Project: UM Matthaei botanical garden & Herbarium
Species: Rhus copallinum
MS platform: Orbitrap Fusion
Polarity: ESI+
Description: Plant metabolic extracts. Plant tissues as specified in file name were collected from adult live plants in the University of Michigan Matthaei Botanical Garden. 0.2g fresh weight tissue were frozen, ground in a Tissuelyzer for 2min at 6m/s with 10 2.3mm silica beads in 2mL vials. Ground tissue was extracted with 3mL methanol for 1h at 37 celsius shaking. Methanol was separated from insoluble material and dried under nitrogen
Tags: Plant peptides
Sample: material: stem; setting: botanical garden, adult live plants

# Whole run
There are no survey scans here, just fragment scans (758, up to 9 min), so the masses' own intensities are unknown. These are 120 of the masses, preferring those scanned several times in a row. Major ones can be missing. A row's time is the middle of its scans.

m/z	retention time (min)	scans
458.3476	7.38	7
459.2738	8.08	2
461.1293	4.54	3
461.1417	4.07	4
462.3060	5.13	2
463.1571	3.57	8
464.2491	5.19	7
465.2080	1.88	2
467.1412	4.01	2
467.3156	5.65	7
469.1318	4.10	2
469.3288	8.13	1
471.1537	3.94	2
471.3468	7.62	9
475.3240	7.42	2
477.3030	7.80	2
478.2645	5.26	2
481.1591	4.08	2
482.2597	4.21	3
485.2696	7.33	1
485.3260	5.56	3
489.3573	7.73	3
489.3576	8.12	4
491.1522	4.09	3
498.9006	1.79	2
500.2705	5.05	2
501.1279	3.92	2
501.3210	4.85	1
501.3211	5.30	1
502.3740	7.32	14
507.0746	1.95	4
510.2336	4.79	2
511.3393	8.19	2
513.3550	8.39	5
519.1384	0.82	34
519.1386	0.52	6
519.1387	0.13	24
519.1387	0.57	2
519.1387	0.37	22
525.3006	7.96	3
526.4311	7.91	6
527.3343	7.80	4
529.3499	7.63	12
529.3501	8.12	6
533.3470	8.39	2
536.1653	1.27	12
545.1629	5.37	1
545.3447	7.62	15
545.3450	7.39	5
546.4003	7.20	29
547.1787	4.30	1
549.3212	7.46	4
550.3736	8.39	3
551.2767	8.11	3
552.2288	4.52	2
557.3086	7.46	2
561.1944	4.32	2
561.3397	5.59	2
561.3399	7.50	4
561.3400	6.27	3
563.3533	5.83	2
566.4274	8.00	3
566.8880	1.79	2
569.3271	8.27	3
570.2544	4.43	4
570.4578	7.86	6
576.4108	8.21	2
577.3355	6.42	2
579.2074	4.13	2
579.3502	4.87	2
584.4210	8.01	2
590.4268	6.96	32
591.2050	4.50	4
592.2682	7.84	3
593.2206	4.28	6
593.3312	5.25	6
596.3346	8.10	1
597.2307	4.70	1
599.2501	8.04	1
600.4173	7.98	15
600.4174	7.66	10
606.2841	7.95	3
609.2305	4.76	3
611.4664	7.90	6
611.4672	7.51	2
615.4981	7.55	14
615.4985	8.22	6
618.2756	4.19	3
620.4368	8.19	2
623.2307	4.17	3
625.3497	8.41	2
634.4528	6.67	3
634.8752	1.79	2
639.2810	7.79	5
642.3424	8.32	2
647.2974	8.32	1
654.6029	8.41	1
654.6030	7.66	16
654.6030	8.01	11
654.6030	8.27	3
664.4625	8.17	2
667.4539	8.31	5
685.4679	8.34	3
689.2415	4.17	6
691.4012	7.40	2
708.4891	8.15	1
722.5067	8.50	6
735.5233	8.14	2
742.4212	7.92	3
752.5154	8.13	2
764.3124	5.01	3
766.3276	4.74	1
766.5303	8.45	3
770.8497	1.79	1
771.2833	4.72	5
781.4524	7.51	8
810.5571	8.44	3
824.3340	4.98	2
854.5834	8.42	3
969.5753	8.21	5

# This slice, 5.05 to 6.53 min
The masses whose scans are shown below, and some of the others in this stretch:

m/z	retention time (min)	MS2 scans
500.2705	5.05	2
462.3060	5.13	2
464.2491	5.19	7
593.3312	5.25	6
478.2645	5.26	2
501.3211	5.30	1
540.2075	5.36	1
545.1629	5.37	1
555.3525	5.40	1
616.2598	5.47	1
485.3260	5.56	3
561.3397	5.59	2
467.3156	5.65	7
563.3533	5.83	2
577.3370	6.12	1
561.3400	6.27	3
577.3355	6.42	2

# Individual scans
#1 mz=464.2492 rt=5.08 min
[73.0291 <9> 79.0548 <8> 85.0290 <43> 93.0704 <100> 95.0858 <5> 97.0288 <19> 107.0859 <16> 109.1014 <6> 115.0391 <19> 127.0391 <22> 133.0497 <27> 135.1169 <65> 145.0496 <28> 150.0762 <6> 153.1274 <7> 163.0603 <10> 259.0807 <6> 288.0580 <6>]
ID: Likely formula C21H34O10 ([M+NH4]+, ion C21H38NO10+). Class: Prenol lipids.
Chance of each structure for C21H34O10 [M+NH4]+: CC1(C)C2CC=C(COC3OC(COC4OCC(O)(CO)C4O)C(O)C(O)C3O)C1C2, p=7% | CC1(C)C2CC=C(COC3OC(COC4OC(CO)C(O)C4O)C(O)C(O)C3O)C1C2, p=6% | CC1(C)C2C=C(COC3OC(COC4OCC(O)(CO)C4O)C(O)C(O)C3O)CC1C2, p=6% | CC1(C)C2CC=C(COC3OC(COC4OCC(O)C(O)C4O)C(O)C(O)C3O)C1C2, p=5% | something else, p=76%
Fragment ions: 73.0291 C3H5O2+ | 79.0548 C6H7+ | 85.0290 C4H5O2+ | 93.0704 C7H9+ | 95.0858 C7H11+ | 97.0288 C5H5O2+ | 107.0859 C8H11+ | 109.1014 C8H13+ | 115.0391 C5H7O3+ | 127.0391 C6H7O3+ | 133.0497 C5H9O4+ | 135.1169 C10H15+ | 145.0496 C6H9O4+ | 150.0762 C5H12NO4+ | 153.1274 C10H17O+ | 163.0603 C6H11O5+ | 259.0807 C11H15O7+

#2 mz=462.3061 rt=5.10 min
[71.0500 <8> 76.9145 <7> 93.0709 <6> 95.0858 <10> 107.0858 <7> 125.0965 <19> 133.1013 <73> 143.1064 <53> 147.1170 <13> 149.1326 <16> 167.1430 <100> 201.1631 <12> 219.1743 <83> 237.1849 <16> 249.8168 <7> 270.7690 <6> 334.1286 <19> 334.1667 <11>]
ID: Likely formula C23H40O8 ([M+NH4]+, ion C23H44NO8+).
Fragment ions: 71.0500 C4H7O+ | 93.0709 C7H9+ | 95.0858 C7H11+ | 107.0858 C8H11+ | 125.0965 C8H13O+ | 133.1013 C10H13+ | 143.1064 C8H15O2+ | 147.1170 C11H15+ | 149.1326 C11H17+ | 167.1430 C11H19O+ | 201.1631 C15H21+ | 219.1743 C15H23O+ | 237.1849 C15H25O2+

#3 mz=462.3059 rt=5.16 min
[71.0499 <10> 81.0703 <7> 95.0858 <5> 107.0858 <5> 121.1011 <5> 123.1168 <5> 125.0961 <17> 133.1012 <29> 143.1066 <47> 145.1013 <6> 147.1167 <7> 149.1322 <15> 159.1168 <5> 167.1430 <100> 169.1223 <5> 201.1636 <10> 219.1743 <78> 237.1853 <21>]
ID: Likely formula C23H40O8 ([M+NH4]+, ion C23H44NO8+).
Fragment ions: 71.0499 C4H7O+ | 81.0703 C6H9+ | 95.0858 C7H11+ | 107.0858 C8H11+ | 121.1011 C9H13+ | 123.1168 C9H15+ | 125.0961 C8H13O+ | 133.1012 C10H13+ | 143.1066 C8H15O2+ | 145.1013 C11H13+ | 147.1167 C11H15+ | 149.1322 C11H17+ | 159.1168 C12H15+ | 167.1430 C11H19O+ | 169.1223 C10H17O2+ | 201.1636 C15H21+ | 219.1743 C15H23O+ | 237.1853 C15H25O2+

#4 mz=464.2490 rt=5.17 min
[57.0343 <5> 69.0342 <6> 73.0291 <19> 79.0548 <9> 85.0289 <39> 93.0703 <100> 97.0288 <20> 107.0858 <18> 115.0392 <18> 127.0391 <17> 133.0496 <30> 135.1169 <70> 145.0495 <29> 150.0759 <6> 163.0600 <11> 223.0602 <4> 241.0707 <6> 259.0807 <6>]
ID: Likely formula C21H34O10 ([M+NH4]+, ion C21H38NO10+). Class: Prenol lipids.
Chance of each structure for C21H34O10 [M+NH4]+: CC1(C)C2CC=C(COC3OC(COC4OCC(O)(CO)C4O)C(O)C(O)C3O)C1C2, p=7% | CC1(C)C2CC=C(COC3OC(COC4OC(CO)C(O)C4O)C(O)C(O)C3O)C1C2, p=6% | CC1(C)C2C=C(COC3OC(COC4OCC(O)(CO)C4O)C(O)C(O)C3O)CC1C2, p=6% | CC1(C)C2CC=C(COC3OC(COC4OCC(O)C(O)C4O)C(O)C(O)C3O)C1C2, p=5% | something else, p=76%
Fragment ions: 57.0343 C3H5O+ | 69.0342 C4H5O+ | 73.0291 C3H5O2+ | 79.0548 C6H7+ | 85.0289 C4H5O2+ | 93.0703 C7H9+ | 97.0288 C5H5O2+ | 107.0858 C8H11+ | 115.0392 C5H7O3+ | 127.0391 C6H7O3+ | 133.0496 C5H9O4+ | 135.1169 C10H15+ | 145.0495 C6H9O4+ | 150.0759 C5H12NO4+ | 163.0600 C6H11O5+ | 241.0707 C11H13O6+ | 259.0807 C11H15O7+

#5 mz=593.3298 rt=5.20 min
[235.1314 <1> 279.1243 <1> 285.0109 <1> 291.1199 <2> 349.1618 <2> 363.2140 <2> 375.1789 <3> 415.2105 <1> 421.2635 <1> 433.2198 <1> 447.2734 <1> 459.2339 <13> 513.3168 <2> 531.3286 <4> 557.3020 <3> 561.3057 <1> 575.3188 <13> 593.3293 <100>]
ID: Best ion formula, uncertain: C30H50NaO10+.
Fragment ions: 235.1314 C12H20NaO3+ | 279.1243 C15H19O5+ | 291.1199 C14H20NaO5+ | 349.1618 C17H26NaO6+ | 363.2140 C19H32NaO5+ | 375.1789 C19H28NaO6+ | 415.2105 C22H32NaO6+ | 433.2198 C22H34NaO7+ | 459.2339 C24H36NaO7+ | 513.3168 C29H46NaO6+ loss of CH4O4 | 531.3286 C29H48NaO7+ loss of CH2O3 | 561.3057 C29H46NaO9+ loss of CH4O | 575.3188 C30H48NaO9+ loss of H2O | 593.3293 C30H50NaO10+ (precursor)

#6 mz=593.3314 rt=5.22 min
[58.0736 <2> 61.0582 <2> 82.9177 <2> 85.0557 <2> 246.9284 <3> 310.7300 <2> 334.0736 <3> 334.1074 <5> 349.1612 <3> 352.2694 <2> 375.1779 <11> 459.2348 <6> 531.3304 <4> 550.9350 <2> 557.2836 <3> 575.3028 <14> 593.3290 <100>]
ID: Best ion formula, uncertain: C30H50NaO10+. This scan alone may not settle the call.

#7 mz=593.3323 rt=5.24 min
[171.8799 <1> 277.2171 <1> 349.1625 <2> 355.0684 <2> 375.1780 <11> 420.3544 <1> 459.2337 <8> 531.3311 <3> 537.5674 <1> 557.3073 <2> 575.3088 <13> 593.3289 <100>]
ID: Best ion formula, uncertain: C30H50NaO10+. This scan alone may not settle the call.
Fragment ions: 277.2171 C18H29O2+ | 349.1625 C17H26NaO6+ | 375.1780 C19H28NaO6+ | 459.2337 C24H36NaO7+ | 531.3311 C29H48NaO7+ loss of CH2O3 | 593.3289 C30H50NaO10+ (precursor)

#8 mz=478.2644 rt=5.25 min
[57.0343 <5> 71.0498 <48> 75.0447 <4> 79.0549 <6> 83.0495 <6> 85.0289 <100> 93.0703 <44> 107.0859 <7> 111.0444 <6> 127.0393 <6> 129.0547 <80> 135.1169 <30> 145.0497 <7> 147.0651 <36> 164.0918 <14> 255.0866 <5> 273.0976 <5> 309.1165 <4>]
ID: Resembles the [M+NH4]+ spectrum of 2-Phenylethyl D-rutinoside (CC1OC(OCC2OC(OCCc3ccccc3)C(O)C(O)C2O)C(O)C(O)C1O, m/z 448.2177); the precursor differs by +C2H6. Likely C22H36O10, observed as [M+NH4]+. The link is tentative.
Fragment ions: 57.0343 C3H5O+ | 71.0498 C4H7O+ | 75.0447 C3H7O2+ | 83.0495 C5H7O+ | 85.0289 C4H5O2+ | 111.0444 C6H7O2+ | 127.0393 C6H7O3+ | 129.0547 C6H9O3+ | 135.1169 C10H15+ | 145.0497 C6H9O4+ | 147.0651 C6H11O4+ | 164.0918 C6H14NO4+ | 255.0866 C12H15O6+ | 273.0976 C12H17O7+

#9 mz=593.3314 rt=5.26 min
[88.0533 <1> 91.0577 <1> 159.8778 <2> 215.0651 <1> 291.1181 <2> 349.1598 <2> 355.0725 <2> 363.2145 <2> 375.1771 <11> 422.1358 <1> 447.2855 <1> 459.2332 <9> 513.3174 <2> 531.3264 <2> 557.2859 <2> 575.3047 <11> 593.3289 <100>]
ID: Best ion formula, uncertain: C30H50NaO10+. This scan alone may not settle the call.

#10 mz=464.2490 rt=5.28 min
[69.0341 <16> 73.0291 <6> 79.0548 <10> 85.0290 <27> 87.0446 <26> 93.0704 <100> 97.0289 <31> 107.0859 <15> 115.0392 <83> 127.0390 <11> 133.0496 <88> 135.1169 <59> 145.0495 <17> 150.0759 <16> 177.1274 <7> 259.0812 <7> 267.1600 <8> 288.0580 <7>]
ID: Likely formula C21H34O10 ([M+NH4]+, ion C21H38NO10+). Class: Prenol lipids.
Chance of each structure for C21H34O10 [M+NH4]+: CC1(C)C2CC=C(COC3OC(COC4OCC(O)(CO)C4O)C(O)C(O)C3O)C1C2, p=7% | CC1(C)C2CC=C(COC3OC(COC4OC(CO)C(O)C4O)C(O)C(O)C3O)C1C2, p=6% | CC1(C)C2C=C(COC3OC(COC4OCC(O)(CO)C4O)C(O)C(O)C3O)CC1C2, p=6% | CC1(C)C2CC=C(COC3OC(COC4OCC(O)C(O)C4O)C(O)C(O)C3O)C1C2, p=5% | something else, p=76%
Fragment ions: 69.0341 C4H5O+ | 73.0291 C3H5O2+ | 79.0548 C6H7+ | 85.0290 C4H5O2+ | 87.0446 C4H7O2+ | 93.0704 C7H9+ | 97.0289 C5H5O2+ | 107.0859 C8H11+ | 115.0392 C5H7O3+ | 127.0390 C6H7O3+ | 133.0496 C5H9O4+ | 135.1169 C10H15+ | 145.0495 C6H9O4+ | 150.0759 C5H12NO4+ | 177.1274 C12H17O+ | 259.0812 C11H15O7+ | 267.1600 C15H23O4+

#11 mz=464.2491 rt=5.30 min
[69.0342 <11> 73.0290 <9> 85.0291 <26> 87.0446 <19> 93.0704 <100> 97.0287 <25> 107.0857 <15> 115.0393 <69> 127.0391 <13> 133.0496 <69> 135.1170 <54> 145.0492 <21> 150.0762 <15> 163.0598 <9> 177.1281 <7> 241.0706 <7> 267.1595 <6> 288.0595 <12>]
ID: Likely formula C21H34O10 ([M+NH4]+, ion C21H38NO10+). Class: Prenol lipids.
Chance of each structure for C21H34O10 [M+NH4]+: CC1(C)C2CC=C(COC3OC(COC4OCC(O)(CO)C4O)C(O)C(O)C3O)C1C2, p=7% | CC1(C)C2CC=C(COC3OC(COC4OC(CO)C(O)C4O)C(O)C(O)C3O)C1C2, p=6% | CC1(C)C2C=C(COC3OC(COC4OCC(O)(CO)C4O)C(O)C(O)C3O)CC1C2, p=6% | CC1(C)C2CC=C(COC3OC(COC4OCC(O)C(O)C4O)C(O)C(O)C3O)C1C2, p=5% | something else, p=76%
Fragment ions: 69.0342 C4H5O+ | 73.0290 C3H5O2+ | 85.0291 C4H5O2+ | 87.0446 C4H7O2+ | 93.0704 C7H9+ | 97.0287 C5H5O2+ | 107.0857 C8H11+ | 115.0393 C5H7O3+ | 127.0391 C6H7O3+ | 133.0496 C5H9O4+ | 135.1170 C10H15+ | 145.0492 C6H9O4+ | 150.0762 C5H12NO4+ | 163.0598 C6H11O5+ | 177.1281 C12H17O+ | 241.0706 C11H13O6+ | 267.1595 C15H23O4+

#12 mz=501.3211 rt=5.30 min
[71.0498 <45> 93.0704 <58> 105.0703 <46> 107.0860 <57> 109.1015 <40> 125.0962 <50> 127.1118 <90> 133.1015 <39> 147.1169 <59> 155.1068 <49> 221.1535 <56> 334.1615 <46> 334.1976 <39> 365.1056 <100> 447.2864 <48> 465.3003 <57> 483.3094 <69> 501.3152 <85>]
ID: Best ion formula, uncertain: C30H45O6+.
Fragment ions: 71.0498 C4H7O+ | 93.0704 C7H9+ | 105.0703 C8H9+ | 107.0860 C8H11+ | 109.1015 C8H13+ | 125.0962 C8H13O+ | 127.1118 C8H15O+ | 133.1015 C10H13+ | 147.1169 C11H15+ | 155.1068 C9H15O2+ | 221.1535 C14H21O2+ | 465.3003 C30H41O4+ loss of 2 H2O | 483.3094 C30H43O5+ loss of H2O

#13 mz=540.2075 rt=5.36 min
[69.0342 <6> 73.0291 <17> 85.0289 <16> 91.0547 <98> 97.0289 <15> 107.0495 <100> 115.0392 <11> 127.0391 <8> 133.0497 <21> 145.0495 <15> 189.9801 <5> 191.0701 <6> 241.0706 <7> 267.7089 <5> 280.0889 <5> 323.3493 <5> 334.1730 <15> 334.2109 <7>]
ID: Likely formula C25H30O12 ([M+NH4]+, ion C25H34NO12+).
Fragment ions: 69.0342 C4H5O+ | 73.0291 C3H5O2+ | 85.0289 C4H5O2+ | 91.0547 C7H7+ | 97.0289 C5H5O2+ | 107.0495 C7H7O+ | 115.0392 C5H7O3+ | 127.0391 C6H7O3+ | 133.0497 C5H9O4+ | 145.0495 C6H9O4+ | 191.0701 C11H11O3+ | 241.0706 C11H13O6+

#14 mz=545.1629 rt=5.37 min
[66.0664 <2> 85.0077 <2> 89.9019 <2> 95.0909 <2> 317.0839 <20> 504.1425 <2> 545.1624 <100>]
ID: Elutes with scan 13, and together they fit one molecule, C25H30O12, as [M+NH4]+ there and [M+Na]+ here. The ion is then C25H30NaO12+.
Chance of each structure for C25H30O12 [M+Na]+: Lysidiside l, Oc1ccc(C=Cc2cc(O)cc(OC3OC(COC4OCC(O)C(O)C4O)C(O)C(O)C3O)c2)cc1, p=13% | Lysidiside m, OCC1OC(OC2C(Oc3cc(O)cc(C=Cc4ccc(O)cc4)c3)OCC(O)C2O)C(O)C(O)C1O, p=4% | something else, p=83%
Fragment ions: 317.0839 C11H18NaO9+ | 545.1624 C25H30NaO12+ (precursor)

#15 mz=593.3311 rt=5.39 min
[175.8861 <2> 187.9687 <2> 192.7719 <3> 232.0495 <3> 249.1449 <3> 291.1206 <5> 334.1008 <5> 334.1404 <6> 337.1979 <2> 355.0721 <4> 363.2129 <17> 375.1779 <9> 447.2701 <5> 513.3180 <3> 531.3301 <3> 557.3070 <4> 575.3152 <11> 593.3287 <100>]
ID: Best ion formula, uncertain: C30H50NaO10+. This scan alone may not settle the call.
Fragment ions: 291.1206 C14H20NaO5+ | 334.1404 C16H23NaO6+• | 337.1979 C17H30NaO5+ | 363.2129 C19H32NaO5+ | 375.1779 C19H28NaO6+ | 447.2701 C24H40NaO6+ | 513.3180 C29H46NaO6+ loss of CH4O4 | 531.3301 C29H48NaO7+ loss of CH2O3 | 593.3287 C30H50NaO10+ (precursor)

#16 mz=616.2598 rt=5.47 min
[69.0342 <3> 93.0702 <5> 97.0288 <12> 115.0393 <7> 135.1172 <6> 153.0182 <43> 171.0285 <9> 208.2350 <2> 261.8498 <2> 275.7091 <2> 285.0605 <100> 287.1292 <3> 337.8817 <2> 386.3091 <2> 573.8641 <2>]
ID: Likely formula C28H38O14 ([M+NH4]+, ion C28H42NO14+).
Fragment ions: 93.0702 C7H9+ | 97.0288 C5H5O2+ | 115.0393 C5H7O3+ | 135.1172 C10H15+ | 153.0182 C7H5O4+ | 171.0285 C7H7O5+ | 285.0605 C12H13O8+

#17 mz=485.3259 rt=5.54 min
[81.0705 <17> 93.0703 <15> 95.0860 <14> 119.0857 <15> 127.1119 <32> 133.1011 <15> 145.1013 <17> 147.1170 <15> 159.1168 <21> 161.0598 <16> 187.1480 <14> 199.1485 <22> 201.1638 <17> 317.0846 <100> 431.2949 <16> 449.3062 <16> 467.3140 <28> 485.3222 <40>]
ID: Best ion formula, uncertain: C30H45O5+.
Chance of each structure for C30H44O5 [M+H]+: CC(CCC(=O)Oc1ccc(O)cc1)C1CCC2C3C(O)CC4CC(O)CCC4(C)C3CCC12C, p=6% | CC(CCC(=O)Oc1ccccc1)C1CCC2C3C(O)CC4CC(O)CCC4(C)C3CC(O)C12C, p=5% | CC(CCC(=O)Oc1ccccc1O)C1CCC2C3C(O)CC4CC(O)CCC4(C)C3CCC12C, p=4% | CC(CCC(=O)Oc1ccc(O)cc1)C1CCC2C3CCC4CC(O)CCC4(C)C3CC(O)C12C, p=4% | something else, p=81%
Fragment ions: 81.0705 C6H9+ | 93.0703 C7H9+ | 95.0860 C7H11+ | 119.0857 C9H11+ | 127.1119 C8H15O+ | 133.1011 C10H13+ | 145.1013 C11H13+ | 147.1170 C11H15+ | 159.1168 C12H15+ | 161.0598 C10H9O2+ | 187.1480 C14H19+ | 199.1485 C15H19+ | 201.1638 C15H21+ | 431.2949 C30H39O2+ loss of 3 H2O | 449.3062 C30H41O3+ loss of 2 H2O | 467.3140 C30H43O4+ loss of H2O | 485.3222 C30H45O5+ (precursor)

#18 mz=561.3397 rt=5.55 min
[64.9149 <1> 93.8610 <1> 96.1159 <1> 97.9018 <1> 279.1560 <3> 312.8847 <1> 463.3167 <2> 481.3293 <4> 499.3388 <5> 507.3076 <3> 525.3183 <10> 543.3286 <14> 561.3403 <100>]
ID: Likely formula C30H50O8 ([M+Na]+, ion C30H50NaO8+).
Fragment ions: 279.1560 C14H24NaO4+ | 481.3293 C29H46NaO4+ loss of CH4O4 | 499.3388 C29H48NaO5+ loss of CH2O3 | 543.3286 C30H48NaO7+ loss of H2O | 561.3403 C30H50NaO8+ (precursor)

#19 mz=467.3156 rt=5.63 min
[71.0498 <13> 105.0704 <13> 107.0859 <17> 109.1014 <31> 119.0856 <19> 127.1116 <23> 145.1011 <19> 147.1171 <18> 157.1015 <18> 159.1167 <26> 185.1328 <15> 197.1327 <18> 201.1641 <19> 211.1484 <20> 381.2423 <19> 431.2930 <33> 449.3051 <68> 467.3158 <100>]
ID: The ion is C30H43O4+.
Fragment ions: 71.0498 C4H7O+ | 105.0704 C8H9+ | 107.0859 C8H11+ | 109.1014 C8H13+ | 119.0856 C9H11+ | 127.1116 C8H15O+ | 145.1011 C11H13+ | 147.1171 C11H15+ | 157.1015 C12H13+ | 159.1167 C12H15+ | 185.1328 C14H17+ | 197.1327 C15H17+ | 201.1641 C15H21+ | 211.1484 C16H19+ | 381.2423 C25H33O3+ loss of C5H10O | 431.2930 C30H39O2+ loss of 2 H2O | 449.3051 C30H41O3+ loss of H2O | 467.3158 C30H43O4+ (precursor)

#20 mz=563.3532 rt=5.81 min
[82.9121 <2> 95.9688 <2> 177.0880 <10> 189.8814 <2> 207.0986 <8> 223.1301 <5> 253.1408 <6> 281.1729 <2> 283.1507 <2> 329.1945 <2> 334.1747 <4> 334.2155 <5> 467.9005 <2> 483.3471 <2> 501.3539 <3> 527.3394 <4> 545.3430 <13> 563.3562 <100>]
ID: Tentative formulas, best first: C30H52NaO8+ 0.68. If right, neutral C30H52O8, [M+Na]+. If C30H52NaO8+: fragments: 545.3430 C30H50NaO7+, 501.3539 C29H50NaO5+, 483.3471 C29H48NaO4+, 283.1507 C13H24NaO5+, 281.1729 C14H26NaO4+, 253.1408 C12H22NaO4+, 223.1301 C11H20NaO3+, 207.0986 C10H16NaO3+, 177.0880 C9H14NaO2+. Losses from the precursor: H2O to 545.3430.

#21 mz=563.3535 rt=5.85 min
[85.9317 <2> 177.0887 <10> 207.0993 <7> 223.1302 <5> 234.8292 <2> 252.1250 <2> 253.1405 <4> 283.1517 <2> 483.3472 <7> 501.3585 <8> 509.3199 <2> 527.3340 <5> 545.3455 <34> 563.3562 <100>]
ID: Losses from the precursor: H2O to 545.3455, 2 H2O to 527.3340.

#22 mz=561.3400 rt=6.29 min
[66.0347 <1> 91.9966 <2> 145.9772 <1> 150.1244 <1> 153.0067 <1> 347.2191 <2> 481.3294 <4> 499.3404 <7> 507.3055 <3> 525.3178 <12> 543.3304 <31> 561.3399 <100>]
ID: Likely formula C30H50O8 ([M+Na]+, ion C30H50NaO8+).
Fragment ions: 347.2191 C19H32NaO4+ | 481.3294 C29H46NaO4+ loss of CH4O4 | 499.3404 C29H48NaO5+ loss of CH2O3 | 543.3304 C30H48NaO7+ loss of H2O | 561.3399 C30H50NaO8+ (precursor)

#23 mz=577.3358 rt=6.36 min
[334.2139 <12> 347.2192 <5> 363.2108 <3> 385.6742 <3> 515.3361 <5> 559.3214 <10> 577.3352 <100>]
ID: The ion is C32H49O9+. This scan alone may not settle the call.

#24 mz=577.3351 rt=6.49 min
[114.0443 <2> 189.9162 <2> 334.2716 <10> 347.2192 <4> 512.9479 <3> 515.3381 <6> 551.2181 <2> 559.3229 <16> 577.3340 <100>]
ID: Best ion formula, uncertain: C30H50NaO9+.
Fragment ions: 347.2192 C19H32NaO4+ | 559.3229 C30H48NaO8+ loss of H2O | 577.3340 C30H50NaO9+ (precursor)

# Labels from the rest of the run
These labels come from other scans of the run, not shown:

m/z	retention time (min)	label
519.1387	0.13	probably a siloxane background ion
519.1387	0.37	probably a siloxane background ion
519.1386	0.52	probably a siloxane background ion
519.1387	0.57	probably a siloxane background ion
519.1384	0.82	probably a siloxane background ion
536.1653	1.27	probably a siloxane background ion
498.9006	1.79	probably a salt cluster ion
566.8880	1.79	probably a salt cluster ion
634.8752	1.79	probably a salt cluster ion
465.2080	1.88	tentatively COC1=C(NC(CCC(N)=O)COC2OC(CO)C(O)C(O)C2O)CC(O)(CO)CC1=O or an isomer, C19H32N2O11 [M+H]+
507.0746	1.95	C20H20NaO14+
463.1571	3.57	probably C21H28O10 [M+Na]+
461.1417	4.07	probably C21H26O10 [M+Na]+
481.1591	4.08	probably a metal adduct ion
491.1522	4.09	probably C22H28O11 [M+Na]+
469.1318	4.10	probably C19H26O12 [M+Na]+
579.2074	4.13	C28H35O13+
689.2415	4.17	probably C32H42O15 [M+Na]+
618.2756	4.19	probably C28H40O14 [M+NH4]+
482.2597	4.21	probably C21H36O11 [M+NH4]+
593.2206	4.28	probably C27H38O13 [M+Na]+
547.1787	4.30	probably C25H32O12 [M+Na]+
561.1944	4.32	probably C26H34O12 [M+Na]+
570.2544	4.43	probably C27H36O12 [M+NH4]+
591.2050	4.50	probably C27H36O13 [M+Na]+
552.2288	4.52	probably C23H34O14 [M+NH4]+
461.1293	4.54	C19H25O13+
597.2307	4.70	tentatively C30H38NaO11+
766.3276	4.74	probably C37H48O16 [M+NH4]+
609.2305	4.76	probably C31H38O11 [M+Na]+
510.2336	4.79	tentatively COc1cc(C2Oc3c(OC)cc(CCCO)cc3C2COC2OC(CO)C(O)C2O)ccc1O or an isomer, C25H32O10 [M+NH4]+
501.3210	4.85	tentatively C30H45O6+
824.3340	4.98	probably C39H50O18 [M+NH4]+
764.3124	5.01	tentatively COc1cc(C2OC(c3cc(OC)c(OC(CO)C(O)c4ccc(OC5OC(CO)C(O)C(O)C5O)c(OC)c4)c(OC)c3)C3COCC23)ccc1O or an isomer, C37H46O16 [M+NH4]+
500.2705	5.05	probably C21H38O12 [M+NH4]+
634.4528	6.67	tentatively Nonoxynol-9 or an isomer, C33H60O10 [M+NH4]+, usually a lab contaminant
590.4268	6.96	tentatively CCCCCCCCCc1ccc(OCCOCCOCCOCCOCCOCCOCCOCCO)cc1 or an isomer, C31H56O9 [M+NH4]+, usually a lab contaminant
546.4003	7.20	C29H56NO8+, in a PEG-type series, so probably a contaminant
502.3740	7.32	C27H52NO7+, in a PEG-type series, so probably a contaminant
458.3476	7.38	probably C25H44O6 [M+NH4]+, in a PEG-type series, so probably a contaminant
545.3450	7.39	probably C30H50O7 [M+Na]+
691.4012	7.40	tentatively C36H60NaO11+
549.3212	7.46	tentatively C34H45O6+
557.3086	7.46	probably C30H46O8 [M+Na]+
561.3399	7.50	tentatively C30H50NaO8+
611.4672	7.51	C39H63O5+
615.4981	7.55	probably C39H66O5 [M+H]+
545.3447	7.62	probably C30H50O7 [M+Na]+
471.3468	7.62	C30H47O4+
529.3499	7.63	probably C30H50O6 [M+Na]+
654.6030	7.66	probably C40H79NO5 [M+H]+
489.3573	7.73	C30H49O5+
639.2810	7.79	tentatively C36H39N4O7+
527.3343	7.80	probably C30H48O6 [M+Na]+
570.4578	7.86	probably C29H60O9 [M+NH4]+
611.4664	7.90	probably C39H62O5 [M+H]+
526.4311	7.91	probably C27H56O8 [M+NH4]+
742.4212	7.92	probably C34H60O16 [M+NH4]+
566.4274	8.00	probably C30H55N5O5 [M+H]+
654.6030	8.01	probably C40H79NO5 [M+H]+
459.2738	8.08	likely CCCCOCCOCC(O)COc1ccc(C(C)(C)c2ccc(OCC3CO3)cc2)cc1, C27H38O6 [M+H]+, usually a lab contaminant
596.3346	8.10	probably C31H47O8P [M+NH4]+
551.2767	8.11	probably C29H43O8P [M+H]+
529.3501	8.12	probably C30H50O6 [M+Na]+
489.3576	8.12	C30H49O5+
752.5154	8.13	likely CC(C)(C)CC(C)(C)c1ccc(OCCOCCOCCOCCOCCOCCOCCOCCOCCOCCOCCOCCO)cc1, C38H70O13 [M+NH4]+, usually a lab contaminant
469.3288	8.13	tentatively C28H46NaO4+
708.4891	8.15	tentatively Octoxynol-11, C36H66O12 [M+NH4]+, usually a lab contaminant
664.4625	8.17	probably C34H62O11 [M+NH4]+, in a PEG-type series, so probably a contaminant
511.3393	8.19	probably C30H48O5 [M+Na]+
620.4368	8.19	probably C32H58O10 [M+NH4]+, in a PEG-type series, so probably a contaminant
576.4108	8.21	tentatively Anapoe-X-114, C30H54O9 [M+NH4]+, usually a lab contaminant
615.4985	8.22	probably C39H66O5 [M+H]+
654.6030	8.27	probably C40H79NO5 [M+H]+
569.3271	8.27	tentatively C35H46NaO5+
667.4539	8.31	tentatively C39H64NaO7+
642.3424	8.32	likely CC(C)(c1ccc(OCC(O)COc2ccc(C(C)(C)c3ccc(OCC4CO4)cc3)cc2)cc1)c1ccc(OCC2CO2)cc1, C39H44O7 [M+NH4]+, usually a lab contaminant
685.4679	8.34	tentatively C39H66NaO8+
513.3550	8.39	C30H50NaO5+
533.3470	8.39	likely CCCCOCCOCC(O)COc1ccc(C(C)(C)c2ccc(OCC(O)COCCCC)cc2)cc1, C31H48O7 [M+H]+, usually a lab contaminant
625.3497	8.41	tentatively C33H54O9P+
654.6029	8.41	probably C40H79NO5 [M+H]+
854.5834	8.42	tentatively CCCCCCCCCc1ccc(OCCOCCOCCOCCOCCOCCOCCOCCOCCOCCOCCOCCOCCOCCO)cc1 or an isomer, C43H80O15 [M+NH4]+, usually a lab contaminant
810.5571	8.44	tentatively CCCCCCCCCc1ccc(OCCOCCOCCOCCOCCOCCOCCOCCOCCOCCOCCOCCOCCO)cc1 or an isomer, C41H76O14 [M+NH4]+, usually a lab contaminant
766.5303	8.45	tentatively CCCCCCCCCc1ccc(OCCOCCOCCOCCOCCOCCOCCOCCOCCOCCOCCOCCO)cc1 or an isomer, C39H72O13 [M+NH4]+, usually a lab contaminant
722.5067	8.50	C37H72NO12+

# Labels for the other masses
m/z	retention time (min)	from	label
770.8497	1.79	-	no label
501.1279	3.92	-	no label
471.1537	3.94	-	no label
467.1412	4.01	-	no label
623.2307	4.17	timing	probably [M+Na]+ of the molecule that gives 618.2756 (C28H40O14)
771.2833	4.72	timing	probably [M+Na]+ of the molecule that gives 766.3276 (C37H48O16)
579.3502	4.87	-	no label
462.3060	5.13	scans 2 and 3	probably C23H40O8 [M+NH4]+
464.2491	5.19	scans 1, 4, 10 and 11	probably C21H34O10 [M+NH4]+
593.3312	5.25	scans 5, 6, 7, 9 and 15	tentatively C30H50NaO10+
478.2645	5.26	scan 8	probably C22H36O10 [M+NH4]+
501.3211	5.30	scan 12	tentatively C30H45O6+
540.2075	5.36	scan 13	probably C25H30O12 [M+NH4]+
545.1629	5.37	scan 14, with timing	probably [M+Na]+ of the molecule that gives 540.2075 (C25H30O12)
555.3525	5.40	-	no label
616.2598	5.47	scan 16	probably C28H38O14 [M+NH4]+
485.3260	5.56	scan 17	tentatively C30H45O5+
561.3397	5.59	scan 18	probably C30H50O8 [M+Na]+
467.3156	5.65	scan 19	C30H43O4+
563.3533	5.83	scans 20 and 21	no label
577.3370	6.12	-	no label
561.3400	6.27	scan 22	probably C30H50O8 [M+Na]+
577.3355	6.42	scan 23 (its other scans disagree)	probably C32H49O9+
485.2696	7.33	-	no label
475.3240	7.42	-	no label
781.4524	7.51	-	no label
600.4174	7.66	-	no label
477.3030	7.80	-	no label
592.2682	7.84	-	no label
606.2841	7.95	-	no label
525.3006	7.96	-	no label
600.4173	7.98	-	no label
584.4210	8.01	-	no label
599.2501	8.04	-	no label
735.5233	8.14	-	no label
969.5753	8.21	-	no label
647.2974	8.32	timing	probably [M+Na]+ of the molecule that gives 642.3424 (C39H44O7), usually a lab contaminant
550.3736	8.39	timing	probably [M+NH4]+ of the molecule that gives 533.3470 (C31H48O7), usually a lab contaminant

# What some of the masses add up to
- At 4.19 min, 2 masses probably come from one molecule, C28H40O14: 618.2756 [M+NH4]+ and 623.2307 [M+Na]+.
- At 4.74 min, 2 masses probably come from one molecule, C37H48O16: 766.3276 [M+NH4]+ and 771.2833 [M+Na]+.
- At 5.36 min, 2 masses probably come from one molecule, C25H30O12: 540.2075 [M+NH4]+ and 545.1629 [M+Na]+.
- At 8.32 min, 2 masses probably come from one molecule, likely CC(C)(c1ccc(OCC(O)COc2ccc(C(C)(C)c3ccc(OCC4CO4)cc3)cc2)cc1)c1ccc(OCC2CO2)cc1 (C39H44O7), usually a lab contaminant: 642.3424 [M+NH4]+ and 647.2974 [M+Na]+.
- At 8.39 min, 2 masses probably come from one molecule, likely CCCCOCCOCC(O)COc1ccc(C(C)(C)c2ccc(OCC(O)COCCCC)cc2)cc1 (C31H48O7), usually a lab contaminant: 533.3470 [M+H]+ and 550.3736 [M+NH4]+.